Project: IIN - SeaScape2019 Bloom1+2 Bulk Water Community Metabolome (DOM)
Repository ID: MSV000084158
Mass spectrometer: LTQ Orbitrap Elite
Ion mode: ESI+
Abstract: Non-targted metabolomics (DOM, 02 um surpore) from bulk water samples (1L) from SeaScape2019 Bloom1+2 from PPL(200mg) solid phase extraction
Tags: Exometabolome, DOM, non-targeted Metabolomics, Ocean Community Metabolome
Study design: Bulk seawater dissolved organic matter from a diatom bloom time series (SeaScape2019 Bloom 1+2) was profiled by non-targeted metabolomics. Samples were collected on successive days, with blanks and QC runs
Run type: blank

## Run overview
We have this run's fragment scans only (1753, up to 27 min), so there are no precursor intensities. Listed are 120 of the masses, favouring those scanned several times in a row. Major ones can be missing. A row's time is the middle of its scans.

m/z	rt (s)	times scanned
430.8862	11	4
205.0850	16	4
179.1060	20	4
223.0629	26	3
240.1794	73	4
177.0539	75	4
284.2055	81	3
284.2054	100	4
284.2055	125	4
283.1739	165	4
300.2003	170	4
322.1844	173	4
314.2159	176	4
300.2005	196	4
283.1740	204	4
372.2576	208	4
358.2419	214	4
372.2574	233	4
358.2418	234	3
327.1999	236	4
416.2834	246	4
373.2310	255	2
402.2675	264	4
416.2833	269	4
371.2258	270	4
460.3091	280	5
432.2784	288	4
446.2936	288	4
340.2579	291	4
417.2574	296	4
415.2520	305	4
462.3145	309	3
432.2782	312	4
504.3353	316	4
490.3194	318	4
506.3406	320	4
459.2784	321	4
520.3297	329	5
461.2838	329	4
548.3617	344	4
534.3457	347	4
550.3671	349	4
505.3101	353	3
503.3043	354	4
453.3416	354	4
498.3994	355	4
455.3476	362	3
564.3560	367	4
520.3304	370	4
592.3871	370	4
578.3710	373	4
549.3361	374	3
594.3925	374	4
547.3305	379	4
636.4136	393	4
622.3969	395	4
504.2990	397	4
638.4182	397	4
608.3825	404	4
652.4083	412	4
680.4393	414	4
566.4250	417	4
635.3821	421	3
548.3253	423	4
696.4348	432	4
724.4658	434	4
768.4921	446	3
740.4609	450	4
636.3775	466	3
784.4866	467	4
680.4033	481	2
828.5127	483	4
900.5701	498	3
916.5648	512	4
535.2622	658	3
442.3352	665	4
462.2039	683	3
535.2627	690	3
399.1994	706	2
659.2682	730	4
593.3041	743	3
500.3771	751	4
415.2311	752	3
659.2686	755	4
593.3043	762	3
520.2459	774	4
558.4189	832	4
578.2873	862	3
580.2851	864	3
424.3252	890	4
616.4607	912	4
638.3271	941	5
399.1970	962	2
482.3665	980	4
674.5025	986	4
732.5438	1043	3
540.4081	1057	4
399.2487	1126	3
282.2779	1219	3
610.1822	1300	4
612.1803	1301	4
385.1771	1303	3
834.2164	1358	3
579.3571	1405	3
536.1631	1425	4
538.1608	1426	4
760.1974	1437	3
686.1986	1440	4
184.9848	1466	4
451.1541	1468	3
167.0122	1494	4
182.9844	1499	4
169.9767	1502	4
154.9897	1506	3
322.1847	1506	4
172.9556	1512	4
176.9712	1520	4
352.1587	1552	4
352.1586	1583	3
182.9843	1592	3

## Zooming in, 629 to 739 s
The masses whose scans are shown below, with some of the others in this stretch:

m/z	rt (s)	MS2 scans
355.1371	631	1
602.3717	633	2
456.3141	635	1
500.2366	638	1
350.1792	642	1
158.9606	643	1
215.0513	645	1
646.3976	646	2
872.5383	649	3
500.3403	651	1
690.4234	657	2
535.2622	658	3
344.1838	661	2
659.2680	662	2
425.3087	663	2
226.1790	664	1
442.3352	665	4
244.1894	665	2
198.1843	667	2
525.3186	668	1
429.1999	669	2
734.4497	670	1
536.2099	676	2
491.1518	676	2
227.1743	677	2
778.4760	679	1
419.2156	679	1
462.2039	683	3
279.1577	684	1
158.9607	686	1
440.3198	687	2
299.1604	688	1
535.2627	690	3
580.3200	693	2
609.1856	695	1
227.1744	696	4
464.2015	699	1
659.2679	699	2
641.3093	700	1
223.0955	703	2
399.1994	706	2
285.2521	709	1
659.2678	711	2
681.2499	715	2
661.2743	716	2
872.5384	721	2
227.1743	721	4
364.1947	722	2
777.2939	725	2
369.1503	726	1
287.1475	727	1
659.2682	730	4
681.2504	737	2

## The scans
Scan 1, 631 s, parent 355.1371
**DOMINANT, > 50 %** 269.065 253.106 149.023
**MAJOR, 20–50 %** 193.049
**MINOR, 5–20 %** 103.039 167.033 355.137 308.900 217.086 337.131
Ion C17H23O8+, likely [M+H]+ of C17H22O8; structure open. Likely class: Benzene and substituted derivatives.
Annotated peaks: m/z 355.137 C17H23O8+ (precursor); m/z 269.065 C12H13O7+ (loss of C5H10O); m/z 253.106 C13H17O5+ (loss of C4H6O3); m/z 217.086 C13H13O3+ (loss of C4H10O5); m/z 193.049 C10H9O4+ (loss of C7H14O4); m/z 167.033 C8H7O4+ (loss of C9H16O4); m/z 149.023 C8H5O3+; m/z 103.039 C4H7O3+

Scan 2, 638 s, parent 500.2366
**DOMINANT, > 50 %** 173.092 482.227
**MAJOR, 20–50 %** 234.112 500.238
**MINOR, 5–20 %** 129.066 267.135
Best ion formula, uncertain: C26H34N3O7+.
Annotated peaks: m/z 500.238 C26H34N3O7+ (precursor); m/z 482.227 C26H32N3O6+ (loss of H2O); m/z 234.112 C13H16NO3+; m/z 173.092 C7H13N2O3+; m/z 129.066 C5H9N2O2+

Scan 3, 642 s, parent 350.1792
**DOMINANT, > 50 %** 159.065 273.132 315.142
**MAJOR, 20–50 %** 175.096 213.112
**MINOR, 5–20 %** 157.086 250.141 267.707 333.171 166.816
Best ion formula, uncertain: C15H28NO8+.
Annotated peaks: m/z 315.142 C15H23O7+ (loss of H2O + NH3); m/z 273.132 C13H21O6+ (loss of C2H7NO2); m/z 213.112 C11H17O4+ (loss of C4H11NO4); m/z 175.096 C8H15O4+ (loss of C7H13NO4); m/z 159.065 C7H11O4+ (loss of C8H17NO4); m/z 157.086 C8H13O3+ (loss of C7H15NO5)

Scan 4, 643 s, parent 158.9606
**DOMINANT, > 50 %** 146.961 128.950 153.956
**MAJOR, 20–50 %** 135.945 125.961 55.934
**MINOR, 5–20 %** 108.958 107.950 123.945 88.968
Reads as inorganic or metal-containing ion.

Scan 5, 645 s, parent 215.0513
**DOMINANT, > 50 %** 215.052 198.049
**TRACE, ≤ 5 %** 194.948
Formula candidates: C13H11OS+ 0.40.

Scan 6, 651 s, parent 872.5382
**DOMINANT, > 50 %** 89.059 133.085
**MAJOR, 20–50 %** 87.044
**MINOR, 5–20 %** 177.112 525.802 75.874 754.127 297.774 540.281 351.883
Fragments with one fitting formula: 133.085 C6H13O3+, 89.059 C4H9O2+, 87.044 C4H7O2+.

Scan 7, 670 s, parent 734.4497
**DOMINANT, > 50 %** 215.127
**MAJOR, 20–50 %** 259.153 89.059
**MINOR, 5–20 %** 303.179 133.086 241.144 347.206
Ion C33H68NO16+, likely [M+NH4]+ of C33H64O16; structure open.
Annotated peaks: m/z 347.206 C17H31O7+; m/z 303.179 C15H27O6+; m/z 259.153 C13H23O5+; m/z 241.144 C13H21O4+; m/z 215.127 C11H19O4+; m/z 133.086 C6H13O3+; m/z 89.059 C4H9O2+

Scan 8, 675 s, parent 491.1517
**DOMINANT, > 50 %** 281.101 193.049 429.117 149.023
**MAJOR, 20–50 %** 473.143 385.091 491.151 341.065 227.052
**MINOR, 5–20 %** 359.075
The ion is C24H27O11+. Likely class: Carboxylic acids and derivatives.
Annotated peaks: m/z 491.151 C24H27O11+ (precursor); m/z 473.143 C24H25O10+ (loss of H2O); m/z 429.117 C22H21O9+ (loss of C2H6O2); m/z 385.091 C20H17O8+ (loss of C4H10O3); m/z 359.075 C18H15O8+ (loss of C6H12O3); m/z 341.065 C18H13O7+ (loss of C6H14O4); m/z 281.101 C14H17O6+; m/z 193.049 C10H9O4+; m/z 149.023 C8H5O3+

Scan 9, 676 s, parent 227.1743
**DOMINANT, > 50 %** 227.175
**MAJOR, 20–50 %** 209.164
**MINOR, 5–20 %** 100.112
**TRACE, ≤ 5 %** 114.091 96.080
Ion C12H23N2O2+, likely [M+H]+ of C12H22N2O2; structure open.
Annotated peaks: m/z 227.175 C12H23N2O2+ (precursor); m/z 209.164 C12H21N2O+ (loss of H2O); m/z 114.091 C6H12NO+ (loss of C6H11NO); m/z 100.112 C6H14N+ (loss of C6H9NO2); m/z 96.080 C6H10N+ (loss of C6H13NO2)
Possible structures for C12H22N2O2 [M+H]+ (probability): 1,8-diazacyclotetradeca-7,14-diene-7,14-diol, OC1=NCCCCCC(O)=NCCCCC1, p=41%; 1,8-diazacyclotetradecane-2,7-dione, O=C1CCCCC(=O)NCCCCCCN1, p=11%; 6-(3,4,5,6-tetrahydro-2H-azepin-7-ylamino)hexanoic acid, O=C(O)CCCCCNC1=NCCCCC1, p=6%; other, p=42%

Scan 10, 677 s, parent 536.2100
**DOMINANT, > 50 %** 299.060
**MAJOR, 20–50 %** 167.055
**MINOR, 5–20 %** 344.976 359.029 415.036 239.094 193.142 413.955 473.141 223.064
Best ion formula, uncertain: C26H34NO11+.
Annotated peaks: m/z 299.060 C9H15O11+; m/z 239.094 C15H13NO2+•; m/z 193.142 C9H21O4+; m/z 167.055 C5H11O6+

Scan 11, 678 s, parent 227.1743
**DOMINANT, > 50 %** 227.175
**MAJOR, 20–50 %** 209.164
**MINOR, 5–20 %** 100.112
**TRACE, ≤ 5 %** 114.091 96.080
Ion C12H23N2O2+, likely [M+H]+ of C12H22N2O2; structure open.
Annotated peaks: m/z 227.175 C12H23N2O2+ (precursor); m/z 209.164 C12H21N2O+ (loss of H2O); m/z 114.091 C6H12NO+ (loss of C6H11NO); m/z 100.112 C6H14N+ (loss of C6H9NO2); m/z 96.080 C6H10N+ (loss of C6H13NO2)
Possible structures for C12H22N2O2 [M+H]+ (probability): 1,8-diazacyclotetradeca-7,14-diene-7,14-diol, OC1=NCCCCCC(O)=NCCCCC1, p=41%; 1,8-diazacyclotetradecane-2,7-dione, O=C1CCCCC(=O)NCCCCCCN1, p=11%; 6-(3,4,5,6-tetrahydro-2H-azepin-7-ylamino)hexanoic acid, O=C(O)CCCCCNC1=NCCCCC1, p=6%; other, p=42%

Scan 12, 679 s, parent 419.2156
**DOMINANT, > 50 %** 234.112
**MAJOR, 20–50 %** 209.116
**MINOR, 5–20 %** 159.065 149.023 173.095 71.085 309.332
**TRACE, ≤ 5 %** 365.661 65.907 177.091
Best ion formula, uncertain: C22H31N2O6+.
Annotated peaks: m/z 234.112 C13H16NO3+ (loss of C9H15NO3); m/z 209.116 C12H17O3+; m/z 177.091 C11H13O2+; m/z 173.095 C12H13O+; m/z 159.065 C7H11O4+; m/z 149.023 C8H5O3+; m/z 71.085 C5H11+

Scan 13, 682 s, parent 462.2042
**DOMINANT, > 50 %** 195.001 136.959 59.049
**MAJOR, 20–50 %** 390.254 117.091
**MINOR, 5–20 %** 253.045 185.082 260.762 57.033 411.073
Fragments with one fitting formula: 59.049 C3H7O+, 57.033 C3H5O+.

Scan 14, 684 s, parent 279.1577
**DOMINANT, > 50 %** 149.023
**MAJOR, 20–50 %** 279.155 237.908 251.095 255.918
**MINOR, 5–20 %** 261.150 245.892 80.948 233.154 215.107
The ion is C16H23O4+.

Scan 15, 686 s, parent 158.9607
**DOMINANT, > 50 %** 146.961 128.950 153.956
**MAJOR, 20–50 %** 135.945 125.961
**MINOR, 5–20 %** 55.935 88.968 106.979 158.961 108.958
Reads as inorganic or metal-containing ion.

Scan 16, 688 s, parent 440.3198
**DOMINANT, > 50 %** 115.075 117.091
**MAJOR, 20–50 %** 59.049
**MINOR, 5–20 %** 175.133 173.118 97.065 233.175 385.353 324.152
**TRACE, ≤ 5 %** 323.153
Ion C21H46NO8+, likely [M+NH4]+ of C21H42O8; structure open. Likely class: Organooxygen compounds.
Annotated peaks: m/z 117.091 C6H13O2+; m/z 115.075 C6H11O2+; m/z 97.065 C6H9O+; m/z 59.049 C3H7O+
Possible structures for C21H42O8 [M+NH4]+ (probability): CC(O)COC(C)COC(C)COC(C)COC(C)COC(C)COCC1CO1 (in silico), p=10%; CC(=O)COC(C)COC(C)COC(C)COC(C)COC(C)COC(C)CO (in silico), p=3%; other, p=87%

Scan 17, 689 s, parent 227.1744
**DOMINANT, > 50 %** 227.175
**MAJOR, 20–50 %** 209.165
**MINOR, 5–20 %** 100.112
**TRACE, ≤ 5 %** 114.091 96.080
The ion is C12H23N2O2+.
Annotated peaks: m/z 227.175 C12H23N2O2+ (precursor); m/z 209.165 C12H21N2O+ (loss of H2O); m/z 114.091 C6H12NO+ (loss of C6H11NO); m/z 100.112 C6H14N+ (loss of C6H9NO2); m/z 96.080 C6H10N+ (loss of C6H13NO2)

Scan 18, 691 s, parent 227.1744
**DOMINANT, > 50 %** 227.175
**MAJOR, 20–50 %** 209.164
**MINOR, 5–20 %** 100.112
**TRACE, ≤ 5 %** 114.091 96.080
Ion C12H23N2O2+, likely [M+H]+ of C12H22N2O2; structure open.
Annotated peaks: m/z 227.175 C12H23N2O2+ (precursor); m/z 209.164 C12H21N2O+ (loss of H2O); m/z 114.091 C6H12NO+ (loss of C6H11NO); m/z 100.112 C6H14N+ (loss of C6H9NO2); m/z 96.080 C6H10N+ (loss of C6H13NO2)
Possible structures for C12H22N2O2 [M+H]+ (probability): 1,8-diazacyclotetradeca-7,14-diene-7,14-diol, OC1=NCCCCCC(O)=NCCCCC1, p=41%; 1,8-diazacyclotetradecane-2,7-dione, O=C1CCCCC(=O)NCCCCCCN1, p=11%; 6-(3,4,5,6-tetrahydro-2H-azepin-7-ylamino)hexanoic acid, O=C(O)CCCCCNC1=NCCCCC1, p=6%; other, p=42%

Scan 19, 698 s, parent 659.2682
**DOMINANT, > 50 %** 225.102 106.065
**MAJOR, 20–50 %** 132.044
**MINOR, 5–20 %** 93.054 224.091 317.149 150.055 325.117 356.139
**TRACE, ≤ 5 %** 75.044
Ion C35H39N4O9+, likely [M+H]+ of C35H38N4O9; structure open. Likely class: Benzene and substituted derivatives.
Annotated peaks: m/z 356.139 C22H18N3O2+; m/z 325.117 C18H17N2O4+; m/z 317.149 C17H21N2O4+; m/z 225.102 C14H13N2O+; m/z 224.091 C11H14NO4+; m/z 150.055 C8H8NO2+; m/z 132.044 C8H6NO+; m/z 106.065 C7H8N+; m/z 93.054 C3H9O3+; m/z 75.044 C3H7O2+
Possible structures for C35H38N4O9 [M+H]+ (probability): O=C(Nc1ccc(Cc2ccc(NC(=O)OCC(O)CO)cc2)cc1)Nc1ccc(Cc2ccc(NC(=O)OCC(O)CO)cc2)cc1 (in silico), p=20%; other, p=80%

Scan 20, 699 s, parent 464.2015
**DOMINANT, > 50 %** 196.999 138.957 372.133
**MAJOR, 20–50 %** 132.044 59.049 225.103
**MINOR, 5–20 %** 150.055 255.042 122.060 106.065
Fragments with one fitting formula: 122.060 C7H8NO+, 106.065 C7H8N+, 59.049 C3H7O+. Formula candidates: C20H35NO9P+ 0.21.

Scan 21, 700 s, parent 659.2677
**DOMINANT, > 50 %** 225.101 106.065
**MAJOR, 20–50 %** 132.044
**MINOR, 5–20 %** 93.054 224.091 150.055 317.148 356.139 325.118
Ion C35H39N4O9+, likely [M+H]+ of C35H38N4O9; structure open.
Annotated peaks: m/z 356.139 C22H18N3O2+; m/z 325.118 C18H17N2O4+; m/z 317.148 C17H21N2O4+; m/z 225.101 C14H13N2O+; m/z 224.091 C11H14NO4+; m/z 150.055 C8H8NO2+; m/z 132.044 C8H6NO+; m/z 106.065 C7H8N+; m/z 93.054 C3H9O3+
Possible structures for C35H38N4O9 [M+H]+ (probability): O=C(Nc1ccc(Cc2ccc(NC(=O)OCC(O)CO)cc2)cc1)Nc1ccc(Cc2ccc(NC(=O)OCC(O)CO)cc2)cc1 (in silico), p=20%; other, p=80%

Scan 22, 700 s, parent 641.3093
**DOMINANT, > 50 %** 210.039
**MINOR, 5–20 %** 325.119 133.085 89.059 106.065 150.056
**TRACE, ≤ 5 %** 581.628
Fragments with one fitting formula: 133.085 C6H13O3+, 89.059 C4H9O2+.

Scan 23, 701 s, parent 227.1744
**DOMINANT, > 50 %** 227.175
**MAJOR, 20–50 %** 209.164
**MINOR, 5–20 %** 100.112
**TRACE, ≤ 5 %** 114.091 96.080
Ion C12H23N2O2+, likely [M+H]+ of C12H22N2O2; structure open.
Annotated peaks: m/z 227.175 C12H23N2O2+ (precursor); m/z 209.164 C12H21N2O+ (loss of H2O); m/z 114.091 C6H12NO+ (loss of C6H11NO); m/z 100.112 C6H14N+ (loss of C6H9NO2); m/z 96.080 C6H10N+ (loss of C6H13NO2)
Possible structures for C12H22N2O2 [M+H]+ (probability): 1,8-diazacyclotetradeca-7,14-diene-7,14-diol, OC1=NCCCCCC(O)=NCCCCC1, p=41%; 1,8-diazacyclotetradecane-2,7-dione, O=C1CCCCC(=O)NCCCCCCN1, p=11%; 6-(3,4,5,6-tetrahydro-2H-azepin-7-ylamino)hexanoic acid, O=C(O)CCCCCNC1=NCCCCC1, p=6%; other, p=42%

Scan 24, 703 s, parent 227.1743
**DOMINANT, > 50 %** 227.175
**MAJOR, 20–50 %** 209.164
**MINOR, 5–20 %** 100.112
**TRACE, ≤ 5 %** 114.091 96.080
Ion C12H23N2O2+, likely [M+H]+ of C12H22N2O2; structure open.
Annotated peaks: m/z 227.175 C12H23N2O2+ (precursor); m/z 209.164 C12H21N2O+ (loss of H2O); m/z 114.091 C6H12NO+ (loss of C6H11NO); m/z 100.112 C6H14N+ (loss of C6H9NO2); m/z 96.080 C6H10N+ (loss of C6H13NO2)
Possible structures for C12H22N2O2 [M+H]+ (probability): 1,8-diazacyclotetradeca-7,14-diene-7,14-diol, OC1=NCCCCCC(O)=NCCCCC1, p=41%; 1,8-diazacyclotetradecane-2,7-dione, O=C1CCCCC(=O)NCCCCCCN1, p=11%; 6-(3,4,5,6-tetrahydro-2H-azepin-7-ylamino)hexanoic acid, O=C(O)CCCCCNC1=NCCCCC1, p=6%; other, p=42%

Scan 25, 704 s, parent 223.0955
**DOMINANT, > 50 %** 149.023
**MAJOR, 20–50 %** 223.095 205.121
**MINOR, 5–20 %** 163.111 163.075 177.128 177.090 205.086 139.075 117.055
Ion C12H15O4+, likely [M+H]+ of C12H14O4; structure open.
Annotated peaks: m/z 223.095 C12H15O4+ (precursor); m/z 177.090 C11H13O2+ (loss of CH2O2); m/z 163.075 C10H11O2+ (loss of C2H4O2); m/z 149.023 C8H5O3+ (loss of C4H10O); m/z 139.075 C8H11O2+ (loss of C4H4O2); m/z 117.055 C5H9O3+ (loss of C7H6O)
Possible structures for C12H14O4 [M+H]+ (probability): Monobutyl phthalate, CCCCOC(=O)c1ccccc1C(=O)O, p=46%; Diethyl phthalate, CCOC(=O)c1ccccc1C(=O)OCC, p=4%; other, p=50%

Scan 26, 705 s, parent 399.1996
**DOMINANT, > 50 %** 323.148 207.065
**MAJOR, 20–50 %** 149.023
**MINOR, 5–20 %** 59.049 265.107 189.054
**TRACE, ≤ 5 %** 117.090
Ion C20H31O8+, likely [M+H]+ of C20H30O8; structure open. Likely class: Benzene and substituted derivatives.
Annotated peaks: m/z 323.148 C17H23O6+ (loss of C3H8O2); m/z 265.107 C14H17O5+ (loss of C6H14O3); m/z 207.065 C11H11O4+ (loss of C9H20O4); m/z 189.054 C11H9O3+; m/z 149.023 C8H5O3+; m/z 117.090 C6H13O2+; m/z 59.049 C3H7O+
Possible structures for C20H30O8 [M+H]+ (probability): bis[2-(2-hydroxypropoxy)propyl] benzene-1,4-dicarboxylate, CC(O)COC(C)COC(=O)c1ccc(C(=O)OCC(C)OCC(C)O)cc1, p=21%; CC(O)COCC(C)OC(=O)c1ccc(C(=O)OC(C)COCC(C)O)cc1, p=8%; bis[3-(3-hydroxypropoxy)propyl] benzene-1,4-dicarboxylate, O=C(OCCCOCCCO)c1ccc(C(=O)OCCCOCCCO)cc1, p=6%; bis[3-(3-hydroxypropoxy)propyl] benzene-1,3-dicarboxylate, O=C(OCCCOCCCO)c1cccc(C(=O)OCCCOCCCO)c1, p=5%; other, p=60%

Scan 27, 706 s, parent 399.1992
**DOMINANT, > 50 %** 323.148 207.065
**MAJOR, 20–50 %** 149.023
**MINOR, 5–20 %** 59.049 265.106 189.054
Ion C20H31O8+, likely [M+H]+ of C20H30O8; structure open.
Annotated peaks: m/z 323.148 C17H23O6+ (loss of C3H8O2); m/z 265.106 C14H17O5+ (loss of C6H14O3); m/z 207.065 C11H11O4+ (loss of C9H20O4); m/z 189.054 C11H9O3+; m/z 149.023 C8H5O3+; m/z 59.049 C3H7O+
Possible structures for C20H30O8 [M+H]+ (probability): bis[2-(2-hydroxypropoxy)propyl] benzene-1,4-dicarboxylate, CC(O)COC(C)COC(=O)c1ccc(C(=O)OCC(C)OCC(C)O)cc1, p=20%; CC(O)COCC(C)OC(=O)c1ccc(C(=O)OC(C)COCC(C)O)cc1, p=8%; bis[3-(3-hydroxypropoxy)propyl] benzene-1,4-dicarboxylate, O=C(OCCCOCCCO)c1ccc(C(=O)OCCCOCCCO)cc1, p=6%; bis[3-(3-hydroxypropoxy)propyl] benzene-1,3-dicarboxylate, O=C(OCCCOCCCO)c1cccc(C(=O)OCCCOCCCO)c1, p=5%; other, p=61%

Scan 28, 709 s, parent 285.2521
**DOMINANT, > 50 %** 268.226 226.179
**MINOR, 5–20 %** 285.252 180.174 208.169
The ion is C16H33N2O2+. Likely class: Fatty Acyls.
Annotated peaks: m/z 285.252 C16H33N2O2+ (precursor); m/z 268.226 C16H30NO2+ (loss of NH3); m/z 226.179 C13H24NO2+ (loss of C3H9N); m/z 208.169 C13H22NO+; m/z 180.174 C12H22N+ (loss of C4H11NO2)

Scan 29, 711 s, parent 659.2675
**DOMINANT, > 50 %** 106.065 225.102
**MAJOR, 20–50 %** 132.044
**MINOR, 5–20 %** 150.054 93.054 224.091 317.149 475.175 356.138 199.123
Ion C35H39N4O9+, likely [M+H]+ of C35H38N4O9; structure open. Likely class: Benzene and substituted derivatives.
Annotated peaks: m/z 475.175 C28H27O7+ (loss of C7H12N4O2); m/z 356.138 C22H18N3O2+; m/z 317.149 C17H21N2O4+; m/z 225.102 C14H13N2O+; m/z 224.091 C11H14NO4+; m/z 199.123 C13H15N2+; m/z 150.054 C8H8NO2+; m/z 132.044 C8H6NO+; m/z 106.065 C7H8N+; m/z 93.054 C3H9O3+
Possible structures for C35H38N4O9 [M+H]+ (probability): O=C(Nc1ccc(Cc2ccc(NC(=O)OCC(O)CO)cc2)cc1)Nc1ccc(Cc2ccc(NC(=O)OCC(O)CO)cc2)cc1 (in silico), p=20%; other, p=80%

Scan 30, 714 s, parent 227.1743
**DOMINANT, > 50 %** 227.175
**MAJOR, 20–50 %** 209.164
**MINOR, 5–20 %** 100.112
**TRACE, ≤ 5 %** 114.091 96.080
The ion is C12H23N2O2+.
Annotated peaks: m/z 227.175 C12H23N2O2+ (precursor); m/z 209.164 C12H21N2O+ (loss of H2O); m/z 114.091 C6H12NO+ (loss of C6H11NO); m/z 100.112 C6H14N+ (loss of C6H9NO2); m/z 96.080 C6H10N+ (loss of C6H13NO2)

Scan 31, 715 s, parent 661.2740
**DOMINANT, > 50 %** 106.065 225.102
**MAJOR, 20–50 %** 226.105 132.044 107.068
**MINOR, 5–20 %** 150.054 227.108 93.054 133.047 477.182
C32H40F3N6O4S+ fits the precursor's mass; [M+H]+ of C32H39F3N6O4S. Structure not assigned.
Annotated peaks: m/z 150.054 C8H8NO2+; m/z 132.044 C8H6NO+; m/z 106.065 C7H8N+; m/z 93.054 C3H9O3+

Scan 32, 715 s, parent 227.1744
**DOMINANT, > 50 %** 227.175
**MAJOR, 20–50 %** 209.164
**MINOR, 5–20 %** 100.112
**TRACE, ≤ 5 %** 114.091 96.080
Ion C12H23N2O2+, likely [M+H]+ of C12H22N2O2; structure open.
Annotated peaks: m/z 227.175 C12H23N2O2+ (precursor); m/z 209.164 C12H21N2O+ (loss of H2O); m/z 114.091 C6H12NO+ (loss of C6H11NO); m/z 100.112 C6H14N+ (loss of C6H9NO2); m/z 96.080 C6H10N+ (loss of C6H13NO2)
Possible structures for C12H22N2O2 [M+H]+ (probability): 1,8-diazacyclotetradeca-7,14-diene-7,14-diol, OC1=NCCCCCC(O)=NCCCCC1, p=41%; 1,8-diazacyclotetradecane-2,7-dione, O=C1CCCCC(=O)NCCCCCCN1, p=11%; 6-(3,4,5,6-tetrahydro-2H-azepin-7-ylamino)hexanoic acid, O=C(O)CCCCCNC1=NCCCCC1, p=6%; other, p=42%

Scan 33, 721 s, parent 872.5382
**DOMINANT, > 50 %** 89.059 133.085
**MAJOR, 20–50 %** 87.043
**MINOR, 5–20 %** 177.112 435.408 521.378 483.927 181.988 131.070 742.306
Fragments with one fitting formula: 133.085 C6H13O3+, 131.070 C6H11O3+, 89.059 C4H9O2+, 87.043 C4H7O2+.

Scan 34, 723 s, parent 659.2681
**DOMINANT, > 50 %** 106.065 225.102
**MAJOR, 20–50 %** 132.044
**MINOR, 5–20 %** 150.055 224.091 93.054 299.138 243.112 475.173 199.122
Ion C35H39N4O9+, likely [M+H]+ of C35H38N4O9; structure open. Likely class: Benzene and substituted derivatives.
Annotated peaks: m/z 475.173 C28H27O7+ (loss of C7H12N4O2); m/z 299.138 C17H19N2O3+; m/z 243.112 C14H15N2O2+; m/z 225.102 C14H13N2O+; m/z 224.091 C11H14NO4+; m/z 199.122 C13H15N2+; m/z 150.055 C8H8NO2+; m/z 132.044 C8H6NO+; m/z 106.065 C7H8N+; m/z 93.054 C3H9O3+
Possible structures for C35H38N4O9 [M+H]+ (probability): O=C(Nc1ccc(Cc2ccc(NC(=O)OCC(O)CO)cc2)cc1)Nc1ccc(Cc2ccc(NC(=O)OCC(O)CO)cc2)cc1 (in silico), p=20%; other, p=80%

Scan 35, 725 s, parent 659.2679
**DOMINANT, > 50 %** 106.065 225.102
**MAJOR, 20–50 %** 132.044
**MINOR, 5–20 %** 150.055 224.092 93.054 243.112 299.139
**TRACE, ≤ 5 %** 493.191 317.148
Ion C35H39N4O9+, likely [M+H]+ of C35H38N4O9; structure open. Likely class: Benzene and substituted derivatives.
Annotated peaks: m/z 317.148 C17H21N2O4+; m/z 299.139 C17H19N2O3+; m/z 243.112 C14H15N2O2+; m/z 225.102 C14H13N2O+; m/z 224.092 C11H14NO4+; m/z 150.055 C8H8NO2+; m/z 132.044 C8H6NO+; m/z 106.065 C7H8N+; m/z 93.054 C3H9O3+
Possible structures for C35H38N4O9 [M+H]+ (probability): O=C(Nc1ccc(Cc2ccc(NC(=O)OCC(O)CO)cc2)cc1)Nc1ccc(Cc2ccc(NC(=O)OCC(O)CO)cc2)cc1 (in silico), p=20%; other, p=80%

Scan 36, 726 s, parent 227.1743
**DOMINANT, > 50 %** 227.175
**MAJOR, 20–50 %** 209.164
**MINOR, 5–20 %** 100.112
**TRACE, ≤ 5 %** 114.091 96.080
The ion is C12H23N2O2+.
Annotated peaks: m/z 227.175 C12H23N2O2+ (precursor); m/z 209.164 C12H21N2O+ (loss of H2O); m/z 114.091 C6H12NO+ (loss of C6H11NO); m/z 100.112 C6H14N+ (loss of C6H9NO2); m/z 96.080 C6H10N+ (loss of C6H13NO2)

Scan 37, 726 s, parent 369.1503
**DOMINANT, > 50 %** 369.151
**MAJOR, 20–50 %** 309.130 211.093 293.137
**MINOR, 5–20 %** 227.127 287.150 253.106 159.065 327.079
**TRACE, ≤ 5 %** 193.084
Ion C16H26NaO8+, likely [M+Na]+ of C16H26O8; structure open.
Annotated peaks: m/z 369.151 C16H26NaO8+ (precursor); m/z 309.130 C14H22NaO6+ (loss of C2H4O2); m/z 293.137 C16H21O5+; m/z 253.106 C13H17O5+; m/z 227.127 C12H19O4+ (loss of C4H7NaO4); m/z 211.093 C9H16NaO4+ (loss of C7H10O4); m/z 159.065 C7H11O4+

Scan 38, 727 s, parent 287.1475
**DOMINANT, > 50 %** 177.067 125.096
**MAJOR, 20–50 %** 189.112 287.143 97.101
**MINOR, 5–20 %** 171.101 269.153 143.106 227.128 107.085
Best ion formula, uncertain: C14H23O6+.
Annotated peaks: m/z 227.128 C12H19O4+ (loss of C2H4O2); m/z 189.112 C9H17O4+ (loss of C5H6O2); m/z 171.101 C9H15O3+ (loss of C5H8O3); m/z 143.106 C8H15O2+ (loss of C6H8O4); m/z 125.096 C8H13O+ (loss of C6H10O5); m/z 107.085 C8H11+ (loss of C6H12O6); m/z 97.101 C7H13+ (loss of C7H10O6)

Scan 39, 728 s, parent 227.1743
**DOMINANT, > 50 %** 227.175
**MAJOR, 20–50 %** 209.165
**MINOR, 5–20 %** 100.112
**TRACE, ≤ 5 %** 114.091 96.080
Ion C12H23N2O2+, likely [M+H]+ of C12H22N2O2; structure open.
Annotated peaks: m/z 227.175 C12H23N2O2+ (precursor); m/z 209.165 C12H21N2O+ (loss of H2O); m/z 114.091 C6H12NO+ (loss of C6H11NO); m/z 100.112 C6H14N+ (loss of C6H9NO2); m/z 96.080 C6H10N+ (loss of C6H13NO2)
Possible structures for C12H22N2O2 [M+H]+ (probability): 1,8-diazacyclotetradeca-7,14-diene-7,14-diol, OC1=NCCCCCC(O)=NCCCCC1, p=41%; 1,8-diazacyclotetradecane-2,7-dione, O=C1CCCCC(=O)NCCCCCCN1, p=11%; 6-(3,4,5,6-tetrahydro-2H-azepin-7-ylamino)hexanoic acid, O=C(O)CCCCCNC1=NCCCCC1, p=6%; other, p=42%

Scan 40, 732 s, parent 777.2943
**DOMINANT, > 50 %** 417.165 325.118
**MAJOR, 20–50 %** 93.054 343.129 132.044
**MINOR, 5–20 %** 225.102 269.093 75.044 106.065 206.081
Fragments with one fitting formula: 106.065 C7H8N+, 93.054 C3H9O3+, 75.044 C3H7O2+.

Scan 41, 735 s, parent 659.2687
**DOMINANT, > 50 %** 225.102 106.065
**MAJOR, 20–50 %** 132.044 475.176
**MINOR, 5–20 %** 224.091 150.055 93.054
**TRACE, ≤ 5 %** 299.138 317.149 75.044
Ion C35H39N4O9+, likely [M+H]+ of C35H38N4O9; structure open. Likely class: Benzene and substituted derivatives.
Annotated peaks: m/z 475.176 C31H25NO4+•; m/z 317.149 C17H21N2O4+; m/z 299.138 C17H19N2O3+; m/z 225.102 C14H13N2O+; m/z 224.091 C11H14NO4+; m/z 150.055 C8H8NO2+; m/z 132.044 C8H6NO+; m/z 106.065 C7H8N+; m/z 93.054 C3H9O3+; m/z 75.044 C3H7O2+
Possible structures for C35H38N4O9 [M+H]+ (probability): O=C(Nc1ccc(Cc2ccc(NC(=O)OCC(O)CO)cc2)cc1)Nc1ccc(Cc2ccc(NC(=O)OCC(O)CO)cc2)cc1 (in silico), p=20%; other, p=80%

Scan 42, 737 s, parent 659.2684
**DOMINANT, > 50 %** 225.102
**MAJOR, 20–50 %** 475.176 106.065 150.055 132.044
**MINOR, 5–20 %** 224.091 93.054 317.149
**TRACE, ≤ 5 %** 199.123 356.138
Ion C35H39N4O9+, likely [M+H]+ of C35H38N4O9; structure open. Likely class: Benzene and substituted derivatives.
Annotated peaks: m/z 475.176 C31H25NO4+•; m/z 356.138 C22H18N3O2+; m/z 317.149 C17H21N2O4+; m/z 225.102 C14H13N2O+; m/z 224.091 C11H14NO4+; m/z 199.123 C13H15N2+; m/z 150.055 C8H8NO2+; m/z 132.044 C8H6NO+; m/z 106.065 C7H8N+; m/z 93.054 C3H9O3+
Possible structures for C35H38N4O9 [M+H]+ (probability): O=C(Nc1ccc(Cc2ccc(NC(=O)OCC(O)CO)cc2)cc1)Nc1ccc(Cc2ccc(NC(=O)OCC(O)CO)cc2)cc1 (in silico), p=20%; other, p=80%

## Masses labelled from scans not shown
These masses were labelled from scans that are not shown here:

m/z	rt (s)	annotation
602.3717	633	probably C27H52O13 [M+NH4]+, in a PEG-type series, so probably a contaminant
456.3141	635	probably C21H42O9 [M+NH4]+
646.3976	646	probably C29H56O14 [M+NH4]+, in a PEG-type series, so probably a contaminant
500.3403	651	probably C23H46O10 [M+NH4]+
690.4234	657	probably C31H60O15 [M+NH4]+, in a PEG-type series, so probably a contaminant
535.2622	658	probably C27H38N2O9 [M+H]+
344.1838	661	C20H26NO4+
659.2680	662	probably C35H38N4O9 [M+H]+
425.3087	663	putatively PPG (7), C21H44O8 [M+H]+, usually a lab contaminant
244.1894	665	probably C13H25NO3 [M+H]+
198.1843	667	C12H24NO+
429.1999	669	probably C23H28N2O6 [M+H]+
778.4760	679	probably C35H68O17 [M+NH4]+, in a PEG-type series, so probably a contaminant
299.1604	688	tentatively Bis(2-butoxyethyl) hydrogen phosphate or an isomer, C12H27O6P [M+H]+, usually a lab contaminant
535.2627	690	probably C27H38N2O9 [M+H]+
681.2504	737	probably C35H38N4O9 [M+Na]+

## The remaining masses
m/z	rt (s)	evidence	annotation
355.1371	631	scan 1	probably C17H22O8 [M+H]+
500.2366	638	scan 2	tentatively C26H34N3O7+
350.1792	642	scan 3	tentatively C15H28NO8+
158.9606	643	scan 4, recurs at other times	probably an inorganic or metal-containing ion (perhaps background, or a peak's tail)
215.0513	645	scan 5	unknown
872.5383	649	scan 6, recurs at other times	unknown (perhaps background, or a peak's tail)
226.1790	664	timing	probably [M+H-H2O]+ of the molecule that gives 244.1894 (C13H25NO3)
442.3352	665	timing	probably [M+NH4]+ of the molecule that gives 425.3087 (putatively PPG (7)), usually a lab contaminant
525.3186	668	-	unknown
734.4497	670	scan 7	probably C33H64O16 [M+NH4]+, in a PEG-type series, so probably a contaminant
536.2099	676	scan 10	tentatively C26H34NO11+
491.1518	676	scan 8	C24H27O11+
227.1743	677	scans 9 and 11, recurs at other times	probably C12H22N2O2 [M+H]+ (perhaps background, or a peak's tail)
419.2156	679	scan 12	tentatively C22H31N2O6+
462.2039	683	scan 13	unknown
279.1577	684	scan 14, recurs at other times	probably C16H23O4+ (perhaps background, or a peak's tail)
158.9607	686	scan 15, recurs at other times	probably an inorganic or metal-containing ion (perhaps background, or a peak's tail)
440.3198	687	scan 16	probably C21H42O8 [M+NH4]+
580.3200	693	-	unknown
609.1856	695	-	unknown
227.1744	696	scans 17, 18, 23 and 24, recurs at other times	probably C12H22N2O2 [M+H]+ (perhaps background, or a peak's tail)
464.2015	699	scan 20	unknown
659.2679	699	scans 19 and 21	probably C35H38N4O9 [M+H]+
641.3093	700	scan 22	unknown
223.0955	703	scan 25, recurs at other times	probably C12H14O4 [M+H]+ (perhaps background, or a peak's tail)
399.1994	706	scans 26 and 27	probably C20H30O8 [M+H]+
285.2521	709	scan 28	C16H33N2O2+
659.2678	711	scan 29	probably C35H38N4O9 [M+H]+
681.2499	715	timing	probably [M+Na]+ of the molecule that gives 659.2678 (C35H38N4O9)
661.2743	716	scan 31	probably C32H39F3N6O4S [M+H]+
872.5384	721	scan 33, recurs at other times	unknown (perhaps background, or a peak's tail)
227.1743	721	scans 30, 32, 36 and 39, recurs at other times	probably C12H22N2O2 [M+H]+ (perhaps background, or a peak's tail)
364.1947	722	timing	probably [M+NH4]+ of the molecule that gives 369.1503 (C16H26O8)
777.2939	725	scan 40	unknown
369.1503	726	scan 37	probably C16H26O8 [M+Na]+
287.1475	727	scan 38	tentatively C14H23O6+
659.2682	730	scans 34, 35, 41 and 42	probably C35H38N4O9 [M+H]+

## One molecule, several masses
- At 663 s, 2 masses probably come from one molecule, putatively PPG (7) (C21H44O8), usually a lab contaminant: 425.3087 [M+H]+ and 442.3352 [M+NH4]+.
- At 665 s, 2 masses probably come from one molecule, C13H25NO3: 244.1894 [M+H]+ and 226.1790 [M+H-H2O]+.
- At 711 s, 2 masses probably come from one molecule, C35H38N4O9: 659.2678 [M+H]+ and 681.2499 [M+Na]+.
- At 726 s, 2 masses probably come from one molecule, C16H26O8: 369.1503 [M+Na]+ and 364.1947 [M+NH4]+.